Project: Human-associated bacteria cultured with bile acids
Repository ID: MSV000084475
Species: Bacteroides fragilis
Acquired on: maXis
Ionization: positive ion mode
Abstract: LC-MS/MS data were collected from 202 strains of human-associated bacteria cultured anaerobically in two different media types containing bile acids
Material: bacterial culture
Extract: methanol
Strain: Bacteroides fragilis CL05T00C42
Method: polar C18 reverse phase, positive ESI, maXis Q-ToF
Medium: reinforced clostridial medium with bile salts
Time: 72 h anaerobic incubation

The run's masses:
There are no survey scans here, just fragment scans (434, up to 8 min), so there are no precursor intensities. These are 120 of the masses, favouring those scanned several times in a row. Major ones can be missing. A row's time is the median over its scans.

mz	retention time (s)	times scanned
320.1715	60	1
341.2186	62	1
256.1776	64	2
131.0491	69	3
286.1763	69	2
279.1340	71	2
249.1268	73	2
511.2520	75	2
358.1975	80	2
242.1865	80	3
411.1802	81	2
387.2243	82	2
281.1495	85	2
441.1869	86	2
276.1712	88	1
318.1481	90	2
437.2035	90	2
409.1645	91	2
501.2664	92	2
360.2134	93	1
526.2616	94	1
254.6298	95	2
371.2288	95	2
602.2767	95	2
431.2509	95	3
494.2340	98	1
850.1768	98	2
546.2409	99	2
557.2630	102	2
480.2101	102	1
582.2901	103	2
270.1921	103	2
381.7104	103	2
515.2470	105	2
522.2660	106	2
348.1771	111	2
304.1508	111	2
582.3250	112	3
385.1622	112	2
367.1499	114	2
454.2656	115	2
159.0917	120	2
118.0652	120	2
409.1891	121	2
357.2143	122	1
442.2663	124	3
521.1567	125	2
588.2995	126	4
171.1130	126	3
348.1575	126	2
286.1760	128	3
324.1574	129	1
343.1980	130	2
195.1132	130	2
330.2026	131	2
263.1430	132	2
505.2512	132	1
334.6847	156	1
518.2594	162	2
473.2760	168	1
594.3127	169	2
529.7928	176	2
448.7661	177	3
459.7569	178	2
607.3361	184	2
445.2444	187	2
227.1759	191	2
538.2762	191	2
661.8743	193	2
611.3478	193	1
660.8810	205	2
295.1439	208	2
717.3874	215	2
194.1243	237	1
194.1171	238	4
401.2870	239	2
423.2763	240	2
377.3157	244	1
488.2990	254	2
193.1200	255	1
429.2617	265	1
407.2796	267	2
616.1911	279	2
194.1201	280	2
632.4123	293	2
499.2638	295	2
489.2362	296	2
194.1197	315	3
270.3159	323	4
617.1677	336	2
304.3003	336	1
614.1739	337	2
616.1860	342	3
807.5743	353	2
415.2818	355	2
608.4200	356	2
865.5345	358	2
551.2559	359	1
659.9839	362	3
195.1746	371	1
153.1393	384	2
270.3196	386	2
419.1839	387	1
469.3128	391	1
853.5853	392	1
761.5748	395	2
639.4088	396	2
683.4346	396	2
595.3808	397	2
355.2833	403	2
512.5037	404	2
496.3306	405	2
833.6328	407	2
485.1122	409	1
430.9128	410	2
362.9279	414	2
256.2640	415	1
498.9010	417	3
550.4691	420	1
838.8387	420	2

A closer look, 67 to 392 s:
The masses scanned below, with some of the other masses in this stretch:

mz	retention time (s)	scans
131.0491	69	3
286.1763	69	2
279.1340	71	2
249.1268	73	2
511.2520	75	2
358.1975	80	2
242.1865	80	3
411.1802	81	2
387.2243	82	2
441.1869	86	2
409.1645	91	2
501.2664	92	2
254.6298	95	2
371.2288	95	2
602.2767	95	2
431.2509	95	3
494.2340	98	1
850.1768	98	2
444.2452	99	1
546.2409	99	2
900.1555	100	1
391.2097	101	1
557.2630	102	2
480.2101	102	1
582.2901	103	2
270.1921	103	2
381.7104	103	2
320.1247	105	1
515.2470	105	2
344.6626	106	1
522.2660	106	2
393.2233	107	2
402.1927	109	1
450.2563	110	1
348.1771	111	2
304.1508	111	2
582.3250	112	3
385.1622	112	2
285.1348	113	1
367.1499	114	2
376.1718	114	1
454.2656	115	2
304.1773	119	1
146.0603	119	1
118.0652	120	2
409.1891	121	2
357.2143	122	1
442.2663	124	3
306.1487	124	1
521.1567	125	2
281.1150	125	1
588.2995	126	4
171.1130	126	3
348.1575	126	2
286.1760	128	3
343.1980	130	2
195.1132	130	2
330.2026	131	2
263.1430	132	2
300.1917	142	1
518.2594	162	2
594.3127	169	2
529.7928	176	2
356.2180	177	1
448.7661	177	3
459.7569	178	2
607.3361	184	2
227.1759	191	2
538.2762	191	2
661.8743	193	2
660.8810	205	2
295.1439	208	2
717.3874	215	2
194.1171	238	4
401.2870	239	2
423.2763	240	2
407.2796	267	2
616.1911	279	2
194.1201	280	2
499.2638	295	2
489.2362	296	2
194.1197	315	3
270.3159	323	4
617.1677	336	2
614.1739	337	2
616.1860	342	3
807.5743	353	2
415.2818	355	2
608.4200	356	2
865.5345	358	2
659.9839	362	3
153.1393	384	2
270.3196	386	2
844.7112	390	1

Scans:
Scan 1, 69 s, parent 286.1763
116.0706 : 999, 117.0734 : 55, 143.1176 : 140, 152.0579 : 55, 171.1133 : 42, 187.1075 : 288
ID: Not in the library, but it fragments like Leucylproline (CC(C)CC(N)C(=O)N1CCCC1C(=O)O) offset by +57.0215 = +C2H3NO. Ion C13H24N3O4+, neutral C13H23N3O4. The link is tentative.
Assigned peaks:
187.1075 C8H15N2O3+ loss of C5H9NO
143.1176 C7H15N2O+
116.0706 C5H10NO2+

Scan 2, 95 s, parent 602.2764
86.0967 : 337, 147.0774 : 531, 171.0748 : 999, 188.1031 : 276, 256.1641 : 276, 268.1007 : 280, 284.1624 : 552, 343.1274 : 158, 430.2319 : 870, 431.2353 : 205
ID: Ion C24H40N7O11+, likely [M+H]+ of C24H39N7O11; structure open. A better scan would help confirm this. (p = 0.84).
Assigned peaks:
343.1274 C15H21NO8+•
284.1624 C14H18N7+
188.1031 C7H14N3O3+
171.0748 C5H9N5O2+•
147.0774 C5H11N2O3+
86.0967 C5H12N+

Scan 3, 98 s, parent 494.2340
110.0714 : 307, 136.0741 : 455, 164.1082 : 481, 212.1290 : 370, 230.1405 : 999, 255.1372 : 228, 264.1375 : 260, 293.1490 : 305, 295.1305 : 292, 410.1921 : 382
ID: Ion C20H36N3O11+, likely [M+H]+ of C20H35N3O11; structure open. A better scan would help confirm this. (p = 0.70).
Assigned peaks:
410.1921 C19H28N3O7+
264.1375 C18H18NO+
255.1372 C17H19O2+
230.1405 C14H18N2O+•
212.1290 C11H18NO3+
110.0714 C5H8N3+

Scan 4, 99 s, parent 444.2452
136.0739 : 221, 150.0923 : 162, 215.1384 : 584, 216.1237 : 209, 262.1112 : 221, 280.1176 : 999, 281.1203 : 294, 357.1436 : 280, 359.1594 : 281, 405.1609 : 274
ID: Ion C19H34N5O7+, likely [M+H]+ of C19H33N5O7; structure open. A better scan would help confirm this. (p = 0.89).
Candidates for C19H33N5O7 [M+H]+, with the chance of each:
CC(C)C(NC(=O)C1CCCN1C(=O)C(NC(=O)C(N)CCC(N)=O)C(C)O)C(=O)O (in silico), p=0.10
none of these, p=0.90
Assigned peaks:
280.1176 C14H18NO5+
215.1384 C10H19N2O3+
150.0923 C9H12NO+

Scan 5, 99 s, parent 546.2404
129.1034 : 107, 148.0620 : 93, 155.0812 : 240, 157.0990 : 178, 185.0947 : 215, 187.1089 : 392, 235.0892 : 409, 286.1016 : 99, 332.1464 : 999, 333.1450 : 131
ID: Best ion formula, uncertain: C22H36N5O11+. A better scan would help confirm this. (p = 0.79).
Assigned peaks:
333.1450 C17H21N2O5+
286.1016 C11H16N3O6+
185.0947 C11H11N3+•
155.0812 C7H11N2O2+
148.0620 C6H6N5+

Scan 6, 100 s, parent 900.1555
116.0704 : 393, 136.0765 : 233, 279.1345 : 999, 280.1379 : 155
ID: By mass alone: 136.0765 C8H10NO+, 116.0704 C5H10NO2+.

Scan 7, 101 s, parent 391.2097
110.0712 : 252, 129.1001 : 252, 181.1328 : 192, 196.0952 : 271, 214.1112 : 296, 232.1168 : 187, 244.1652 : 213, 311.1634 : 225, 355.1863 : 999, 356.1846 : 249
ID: Ion C17H31N2O8+, likely [M+H]+ of C17H30N2O8; structure open. A better scan would help confirm this. (p = 0.71).
Assigned peaks:
355.1863 C17H27N2O6+ loss of 2 H2O
232.1168 C10H18NO5+
214.1112 C13H14N2O+•
181.1328 C10H17N2O+

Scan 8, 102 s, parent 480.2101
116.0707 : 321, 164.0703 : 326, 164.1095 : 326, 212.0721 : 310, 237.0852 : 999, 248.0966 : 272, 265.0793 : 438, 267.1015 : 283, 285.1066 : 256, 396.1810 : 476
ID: By mass alone: 116.0707 C5H10NO2+.

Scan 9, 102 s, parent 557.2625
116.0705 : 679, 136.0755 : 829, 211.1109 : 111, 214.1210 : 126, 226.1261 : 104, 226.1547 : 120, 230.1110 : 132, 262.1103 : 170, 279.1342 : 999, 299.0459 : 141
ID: Best ion formula, uncertain: C28H37N4O8+. Another ion of the same compound would help confirm this. (p = 0.52).
Assigned peaks:
279.1342 C14H19N2O4+
262.1103 C17H14N2O+•
226.1547 C11H20N3O2+
211.1109 C15H15O+
136.0755 C8H10NO+
116.0705 C5H10NO2+

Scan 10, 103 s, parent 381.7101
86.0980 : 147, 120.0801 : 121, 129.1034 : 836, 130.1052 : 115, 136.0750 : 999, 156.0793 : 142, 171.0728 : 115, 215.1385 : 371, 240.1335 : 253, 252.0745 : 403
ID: By mass alone: 120.0801 C8H10N+.

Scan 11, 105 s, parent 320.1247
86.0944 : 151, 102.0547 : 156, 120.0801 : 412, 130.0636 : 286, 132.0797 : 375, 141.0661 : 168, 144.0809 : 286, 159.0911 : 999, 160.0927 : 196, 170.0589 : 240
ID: Ion C15H18N3O5+, likely [M+H]+ of C15H17N3O5; structure open. (p = 0.91). Class: Carboxylic acids and derivatives.
Candidates for C15H17N3O5 [M+H]+, with the chance of each:
Tryptophyl-Aspartate, NC(Cc1c[nH]c2ccccc12)C(=O)NC(CC(=O)O)C(=O)O, p=0.43
aspartyltryptophan, NC(CC(=O)O)C(=O)NC(Cc1c[nH]c2ccccc12)C(=O)O, p=0.03
none of these, p=0.54
Assigned peaks:
159.0911 C10H11N2+
144.0809 C10H10N+
141.0661 C6H9N2O2+
120.0801 C8H10N+
102.0547 C4H8NO2+

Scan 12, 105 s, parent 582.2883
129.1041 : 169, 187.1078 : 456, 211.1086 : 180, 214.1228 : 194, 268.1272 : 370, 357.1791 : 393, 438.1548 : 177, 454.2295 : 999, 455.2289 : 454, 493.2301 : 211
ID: No confident match or formula.

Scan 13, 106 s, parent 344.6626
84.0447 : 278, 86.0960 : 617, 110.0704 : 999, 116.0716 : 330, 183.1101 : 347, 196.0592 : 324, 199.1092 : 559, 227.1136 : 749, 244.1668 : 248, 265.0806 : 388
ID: By mass alone: 110.0704 C5H8N3+, 86.0960 C5H12N+, 84.0447 C4H6NO+.

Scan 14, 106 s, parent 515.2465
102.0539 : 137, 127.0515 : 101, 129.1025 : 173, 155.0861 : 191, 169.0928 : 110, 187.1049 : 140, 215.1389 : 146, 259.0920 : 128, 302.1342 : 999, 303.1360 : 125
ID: Ion C21H35N6O9+, likely [M+H]+ of C21H34N6O9; structure open. (p = 0.90). Class: Carboxylic acids and derivatives. A better scan would help confirm this.
Candidates for C21H34N6O9 [M+H]+, with the chance of each:
CC(C)C(NC(=O)C(N)CC(N)=O)C(=O)N1CCCC1C(=O)NCC(=O)NC(CCC(=O)O)C(=O)O (in silico), p=0.17
none of these, p=0.83
Assigned peaks:
302.1342 C12H20N3O6+
259.0920 C10H15N2O6+
215.1389 C10H19N2O3+
155.0861 C12H11+
129.1025 C6H13N2O+

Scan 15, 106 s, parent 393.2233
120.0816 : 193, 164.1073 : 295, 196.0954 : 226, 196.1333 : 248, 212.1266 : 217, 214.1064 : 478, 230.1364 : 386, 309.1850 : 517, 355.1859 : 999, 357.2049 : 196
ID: Best ion formula, uncertain: C17H33N2O8+. A better scan would help confirm this.

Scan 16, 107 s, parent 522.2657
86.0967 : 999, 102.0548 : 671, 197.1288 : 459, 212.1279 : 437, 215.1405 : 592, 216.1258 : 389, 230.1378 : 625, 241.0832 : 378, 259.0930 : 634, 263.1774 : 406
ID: By mass alone: 102.0548 C4H8NO2+, 86.0967 C5H12N+.

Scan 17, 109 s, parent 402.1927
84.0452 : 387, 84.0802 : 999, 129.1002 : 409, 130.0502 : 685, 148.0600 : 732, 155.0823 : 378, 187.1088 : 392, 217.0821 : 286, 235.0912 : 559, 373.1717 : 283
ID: By mass alone: 130.0502 C5H8NO3+, 84.0802 C5H10N+, 84.0452 C4H6NO+.

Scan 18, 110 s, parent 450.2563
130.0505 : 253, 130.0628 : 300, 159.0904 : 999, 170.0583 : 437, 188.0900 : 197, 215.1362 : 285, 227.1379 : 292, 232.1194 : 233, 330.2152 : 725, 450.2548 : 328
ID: By mass alone: 130.0505 C5H8NO3+.

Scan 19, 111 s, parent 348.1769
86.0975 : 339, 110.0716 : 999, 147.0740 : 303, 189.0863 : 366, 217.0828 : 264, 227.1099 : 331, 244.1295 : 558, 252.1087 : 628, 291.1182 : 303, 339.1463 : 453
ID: Best ion formula, uncertain: C14H26N3O7+. A better scan would help confirm this. (p = 0.76).
Assigned peaks:
291.1182 C11H19N2O7+ loss of C3H7N
252.1087 C9H18NO7+ loss of C5H8N2
244.1295 C10H18N3O4+
217.0828 C8H13N2O5+
189.0863 C7H13N2O4+
110.0716 C5H8N3+

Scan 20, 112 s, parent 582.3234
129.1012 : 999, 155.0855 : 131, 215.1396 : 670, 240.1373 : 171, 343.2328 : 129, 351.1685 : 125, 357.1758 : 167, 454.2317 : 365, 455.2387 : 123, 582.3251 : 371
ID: Ion C26H44N7O8+, likely [M+H]+ of C26H43N7O8; structure open. (p = 0.81).
Candidates for C26H43N7O8 [M+H]+, with the chance of each:
CC(C)C(NC(=O)C1CCCN1C(=O)C(CCCCN)NC(=O)C(CCC(N)=O)NC(=O)C1CCC(=O)N1)C(=O)O (in silico), p=0.14
none of these, p=0.86
Assigned peaks:
582.3251 C26H44N7O8+ precursor
357.1758 C15H25N4O6+
351.1685 C18H25NO6+•
343.2328 C16H31N4O4+
240.1373 C16H18NO+
215.1396 C10H19N2O3+
155.0855 C12H11+

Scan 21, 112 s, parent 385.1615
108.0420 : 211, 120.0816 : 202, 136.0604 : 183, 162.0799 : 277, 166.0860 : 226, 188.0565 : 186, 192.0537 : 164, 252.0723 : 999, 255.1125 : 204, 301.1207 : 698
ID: Ion C17H25N2O8+, likely [M+H]+ of C17H24N2O8; structure open. (p = 0.86).
Candidates for C17H24N2O8 [M+H]+, with the chance of each:
O=C(CNCC(=O)C(O)C(O)C(O)CO)NC(Cc1ccccc1)C(=O)O (in silico), p=0.17
none of these, p=0.83
Assigned peaks:
255.1125 C15H15N2O2+
252.0723 C8H14NO8+
192.0537 C9H8N2O3+•
166.0860 C9H12NO2+
136.0604 C4H10NO4+
120.0816 C8H10N+

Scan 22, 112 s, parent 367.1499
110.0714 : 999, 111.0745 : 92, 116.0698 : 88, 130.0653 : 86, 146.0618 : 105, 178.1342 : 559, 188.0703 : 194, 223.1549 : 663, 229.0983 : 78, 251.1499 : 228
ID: The ion is C17H23N2O7+.

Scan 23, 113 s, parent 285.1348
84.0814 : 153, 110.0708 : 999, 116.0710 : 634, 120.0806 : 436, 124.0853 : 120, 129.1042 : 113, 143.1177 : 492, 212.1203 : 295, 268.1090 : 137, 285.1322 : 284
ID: Ion C15H17N4O2+, likely [M+H]+ of C15H16N4O2; structure open. (p = 0.77).
Candidates for C15H16N4O2 [M+H]+, with the chance of each:
CYCLO(-HIS-PHE), O=C1NC(Cc2cnc[nH]2)C(=O)NC1Cc1ccccc1, p=0.22
none of these, p=0.78
Assigned peaks:
285.1322 C15H17N4O2+ precursor
268.1090 C15H14N3O2+ loss of NH3
120.0806 C8H10N+
116.0710 C5H10NO2+
110.0708 C5H8N3+
84.0814 C5H10N+

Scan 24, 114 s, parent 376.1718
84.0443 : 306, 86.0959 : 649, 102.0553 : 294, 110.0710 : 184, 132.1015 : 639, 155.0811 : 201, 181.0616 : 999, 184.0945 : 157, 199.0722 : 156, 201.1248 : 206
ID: Best ion formula, uncertain: C15H26N3O8+. (p = 0.55).
Candidates for C15H25N3O8 [M+H]+, with the chance of each:
Glu-Asp-Leu, CC(C)CC(NC(=O)C(CC(=O)O)NC(=O)C(N)CCC(=O)O)C(=O)O, p=0.15
Glu-Asp-Ile, CCC(C)C(NC(=O)C(CC(=O)O)NC(=O)C(N)CCC(=O)O)C(=O)O, p=0.08
Asp-Glu-Leu, CC(C)CC(NC(=O)C(CCC(=O)O)NC(=O)C(N)CC(=O)O)C(=O)O, p=0.07
Asp-Glu-Ile, CCC(C)C(NC(=O)C(CCC(=O)O)NC(=O)C(N)CC(=O)O)C(=O)O, p=0.06
none of these, p=0.64
Assigned peaks:
201.1248 C12H15N3+•
199.0722 C8H11N2O4+
181.0616 C8H9N2O3+
155.0811 C7H11N2O2+
132.1015 C6H14NO2+
110.0710 C5H8N3+
102.0553 C4H8NO2+
86.0959 C5H12N+
84.0443 C4H6NO+

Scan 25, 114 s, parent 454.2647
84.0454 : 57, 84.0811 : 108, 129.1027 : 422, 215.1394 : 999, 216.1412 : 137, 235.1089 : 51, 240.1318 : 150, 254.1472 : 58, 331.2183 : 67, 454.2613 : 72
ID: Ion C21H36N5O6+, likely [M+H]+ of C21H35N5O6; structure open. (p = 0.92).
Candidates for C21H35N5O6 [M+H]+, with the chance of each:
CC(C)C(NC(=O)C1CCCN1C(=O)C(CCCCN)NC(=O)C1CCC(=O)N1)C(=O)O (in silico), p=0.22
none of these, p=0.78
Assigned peaks:
454.2613 C21H36N5O6+ precursor
235.1089 C12H15N2O3+
215.1394 C10H19N2O3+
129.1027 C6H13N2O+
84.0811 C5H10N+

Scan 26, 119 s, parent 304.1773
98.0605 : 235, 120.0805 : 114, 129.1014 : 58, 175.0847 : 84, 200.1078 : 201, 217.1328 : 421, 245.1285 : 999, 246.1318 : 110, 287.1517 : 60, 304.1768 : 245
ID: Likely N=C(N)NCCCC1NC(=O)C(Cc2ccccc2)NC1=O or a close isomer (C15H21N5O2, [M+H]+). (p = 0.73). Class: Carboxylic acids and derivatives.
Assigned peaks:
304.1768 C15H22N5O2+ precursor
287.1517 C15H19N4O2+ loss of NH3
245.1285 C14H17N2O2+ loss of CH5N3
217.1328 C13H17N2O+ loss of C2H5N3O
200.1078 C13H14NO+
129.1014 C6H13N2O+
120.0805 C8H10N+
98.0605 C5H8NO+

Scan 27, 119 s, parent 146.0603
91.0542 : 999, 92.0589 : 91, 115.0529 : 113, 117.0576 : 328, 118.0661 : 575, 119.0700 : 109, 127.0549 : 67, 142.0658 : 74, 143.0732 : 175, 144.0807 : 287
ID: The ion is C9H8NO+. (p = 0.97). Class: Indoles and derivatives. A better scan would help confirm this.
Assigned peaks:
117.0576 C8H7N+•
91.0542 C7H7+ loss of C2HNO

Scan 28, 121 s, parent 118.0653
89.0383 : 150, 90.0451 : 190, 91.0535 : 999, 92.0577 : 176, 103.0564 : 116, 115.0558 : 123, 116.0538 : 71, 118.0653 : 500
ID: The ion is C8H8N+. A better scan would help confirm this. (p = 0.98).
Assigned peaks:
118.0653 C8H8N+ precursor
91.0535 C7H7+ loss of HCN
89.0383 C7H5+ loss of CH3N

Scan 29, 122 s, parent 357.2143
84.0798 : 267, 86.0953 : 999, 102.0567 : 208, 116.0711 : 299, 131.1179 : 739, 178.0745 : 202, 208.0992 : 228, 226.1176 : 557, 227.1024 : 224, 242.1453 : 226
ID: The ion is C16H29N4O5+. (p = 1.00). Class: Carboxylic acids and derivatives.
Assigned peaks:
227.1024 C10H15N2O4+
226.1176 C10H16N3O3+
208.0992 C14H12N2+•
178.0745 C9H10N2O2+•
131.1179 C6H15N2O+
116.0711 C5H10NO2+
84.0798 C5H10N+

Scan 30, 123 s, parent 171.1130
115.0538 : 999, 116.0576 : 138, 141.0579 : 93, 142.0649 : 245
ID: Best ion formula, uncertain: C8H15N2O2+. Much of the strong signal is not assigned to this ion.

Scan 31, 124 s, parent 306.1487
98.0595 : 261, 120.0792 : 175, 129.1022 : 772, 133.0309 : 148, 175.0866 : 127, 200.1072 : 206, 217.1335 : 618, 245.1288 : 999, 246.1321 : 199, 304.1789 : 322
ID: Best ion formula, uncertain: C12H24N3O4S+. A better scan would help confirm this.

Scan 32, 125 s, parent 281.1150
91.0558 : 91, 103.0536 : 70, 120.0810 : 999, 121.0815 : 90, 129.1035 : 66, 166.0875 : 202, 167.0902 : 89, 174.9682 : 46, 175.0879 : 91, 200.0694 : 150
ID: Likely Asp-Phe, NC(CC(=O)O)C(=O)NC(Cc1ccccc1)C(=O)O or a close isomer (C13H16N2O5, [M+H]+). A better scan would help confirm this. (p = 0.75).
Assigned peaks:
200.0694 C12H10NO2+
120.0810 C8H10N+
103.0536 C8H7+

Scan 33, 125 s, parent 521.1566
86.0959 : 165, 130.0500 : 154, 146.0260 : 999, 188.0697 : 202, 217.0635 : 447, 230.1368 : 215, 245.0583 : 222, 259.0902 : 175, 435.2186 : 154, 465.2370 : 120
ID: By mass alone: 130.0500 C5H8NO3+, 86.0959 C5H12N+.

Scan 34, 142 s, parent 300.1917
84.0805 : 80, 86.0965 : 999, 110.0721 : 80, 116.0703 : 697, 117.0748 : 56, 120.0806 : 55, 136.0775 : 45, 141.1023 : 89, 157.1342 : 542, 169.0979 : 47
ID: Ion C14H26N3O4+, likely [M+H]+ of C14H25N3O4; structure open. (p = 0.94). Class: Carboxylic acids and derivatives.
Candidates for C14H25N3O4 [M+H]+, with the chance of each:
Ala-Ile-Pro, CCC(C)C(NC(=O)C(C)N)C(=O)N1CCCC1C(=O)O, p=0.11
Ala-Leu-Pro, CC(C)CC(NC(=O)C(C)N)C(=O)N1CCCC1C(=O)O, p=0.09
none of these, p=0.80
Assigned peaks:
169.0979 C8H13N2O2+
157.1342 C8H17N2O+
141.1023 C7H13N2O+
120.0806 C8H10N+
116.0703 C5H10NO2+
110.0721 C5H8N3+
86.0965 C5H12N+
84.0805 C5H10N+

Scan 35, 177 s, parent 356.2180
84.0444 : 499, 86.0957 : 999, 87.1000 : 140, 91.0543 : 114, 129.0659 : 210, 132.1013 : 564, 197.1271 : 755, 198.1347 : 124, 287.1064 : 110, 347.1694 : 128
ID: The ion is C17H30N3O5+. (p = 0.91).
Assigned peaks:
132.1013 C6H14NO2+
129.0659 C5H9N2O2+
91.0543 C7H7+
86.0957 C5H12N+
84.0444 C4H6NO+

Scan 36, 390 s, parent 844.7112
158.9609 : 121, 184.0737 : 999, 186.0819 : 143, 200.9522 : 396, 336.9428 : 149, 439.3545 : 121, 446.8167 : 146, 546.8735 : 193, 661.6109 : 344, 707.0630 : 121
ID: ether phosphatidylcholine; PC O-41:1; C49H98NO7P; [M+H]+.
Assigned peaks:
661.6109 C43H81O4+
184.0737 C5H15NO4P+

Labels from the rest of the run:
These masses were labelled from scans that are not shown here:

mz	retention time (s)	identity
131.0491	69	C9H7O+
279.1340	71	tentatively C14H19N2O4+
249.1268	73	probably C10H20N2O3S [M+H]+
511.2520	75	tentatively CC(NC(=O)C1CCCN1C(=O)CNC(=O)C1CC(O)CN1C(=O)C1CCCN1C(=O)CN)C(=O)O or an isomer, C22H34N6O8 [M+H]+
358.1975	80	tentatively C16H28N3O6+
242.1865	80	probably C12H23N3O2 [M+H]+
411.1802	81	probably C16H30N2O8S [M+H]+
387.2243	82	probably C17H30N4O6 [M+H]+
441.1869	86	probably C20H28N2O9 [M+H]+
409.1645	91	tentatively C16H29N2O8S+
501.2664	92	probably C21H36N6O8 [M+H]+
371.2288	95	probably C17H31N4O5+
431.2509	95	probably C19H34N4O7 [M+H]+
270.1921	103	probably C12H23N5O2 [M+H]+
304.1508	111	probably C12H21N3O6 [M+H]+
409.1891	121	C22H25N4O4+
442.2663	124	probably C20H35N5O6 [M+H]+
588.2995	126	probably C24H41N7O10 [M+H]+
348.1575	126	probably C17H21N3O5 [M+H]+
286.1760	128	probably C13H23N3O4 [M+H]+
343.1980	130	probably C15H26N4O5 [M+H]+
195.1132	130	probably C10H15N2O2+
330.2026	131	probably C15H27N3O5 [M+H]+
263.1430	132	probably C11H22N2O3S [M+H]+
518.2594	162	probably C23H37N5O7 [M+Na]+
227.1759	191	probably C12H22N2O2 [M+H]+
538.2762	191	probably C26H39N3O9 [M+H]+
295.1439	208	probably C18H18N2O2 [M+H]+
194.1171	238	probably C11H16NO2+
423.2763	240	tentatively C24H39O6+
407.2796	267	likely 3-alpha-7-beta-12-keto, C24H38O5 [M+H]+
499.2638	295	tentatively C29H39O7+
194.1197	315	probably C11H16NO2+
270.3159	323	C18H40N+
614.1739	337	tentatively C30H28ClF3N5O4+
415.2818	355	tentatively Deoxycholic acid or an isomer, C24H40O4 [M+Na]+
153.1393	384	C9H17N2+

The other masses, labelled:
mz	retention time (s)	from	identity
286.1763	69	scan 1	C13H24N3O4+
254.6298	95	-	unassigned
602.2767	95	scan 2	probably C24H39N7O11 [M+H]+
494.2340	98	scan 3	probably C20H35N3O11 [M+H]+
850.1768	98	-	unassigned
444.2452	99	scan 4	probably C19H33N5O7 [M+H]+
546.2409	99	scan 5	tentatively C22H36N5O11+
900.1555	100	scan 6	unassigned
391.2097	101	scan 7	probably C17H30N2O8 [M+H]+
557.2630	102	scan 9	tentatively C28H37N4O8+
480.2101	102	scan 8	unassigned
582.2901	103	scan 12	unassigned
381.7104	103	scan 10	unassigned
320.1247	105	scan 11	probably C15H17N3O5 [M+H]+
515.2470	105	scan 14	probably C21H34N6O9 [M+H]+
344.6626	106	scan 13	unassigned
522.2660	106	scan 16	unassigned
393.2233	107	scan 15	tentatively C17H33N2O8+
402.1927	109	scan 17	unassigned
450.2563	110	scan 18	unassigned
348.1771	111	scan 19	tentatively C14H26N3O7+
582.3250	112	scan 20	probably C26H43N7O8 [M+H]+
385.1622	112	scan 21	probably C17H24N2O8 [M+H]+
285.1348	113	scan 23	probably C15H16N4O2 [M+H]+
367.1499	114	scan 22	probably C17H23N2O7+
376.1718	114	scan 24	tentatively C15H26N3O8+
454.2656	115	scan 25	probably C21H35N5O6 [M+H]+
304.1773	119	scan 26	likely N=C(N)NCCCC1NC(=O)C(Cc2ccccc2)NC1=O or an isomer, C15H21N5O2 [M+H]+
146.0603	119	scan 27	probably C9H8NO+
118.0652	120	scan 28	probably C8H8N+
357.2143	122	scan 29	C16H29N4O5+
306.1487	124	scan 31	tentatively C12H24N3O4S+
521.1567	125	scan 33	unassigned
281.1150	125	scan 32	likely Asp-Phe or an isomer, C13H16N2O5 [M+H]+
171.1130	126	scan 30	tentatively C8H15N2O2+ (the spectrum may be mixed)
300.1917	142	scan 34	probably C14H25N3O4 [M+H]+
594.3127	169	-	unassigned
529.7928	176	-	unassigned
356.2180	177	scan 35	C17H30N3O5+
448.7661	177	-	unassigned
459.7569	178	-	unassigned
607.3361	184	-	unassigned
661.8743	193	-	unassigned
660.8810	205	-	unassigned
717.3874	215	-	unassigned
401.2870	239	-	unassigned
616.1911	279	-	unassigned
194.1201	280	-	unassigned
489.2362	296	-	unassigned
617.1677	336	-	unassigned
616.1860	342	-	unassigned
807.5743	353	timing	probably [2M+Na]+ of the molecule that gives 415.2818 (tentatively Deoxycholic acid or an isomer)
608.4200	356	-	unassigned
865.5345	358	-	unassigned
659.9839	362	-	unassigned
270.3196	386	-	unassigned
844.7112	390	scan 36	PC O-41:1, C49H98NO7P [M+H]+

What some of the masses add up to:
- At 355 s, 2 masses probably come from one molecule, tentatively Deoxycholic acid or an isomer (C24H40O4): 415.2818 [M+Na]+ and 807.5743 [2M+Na]+.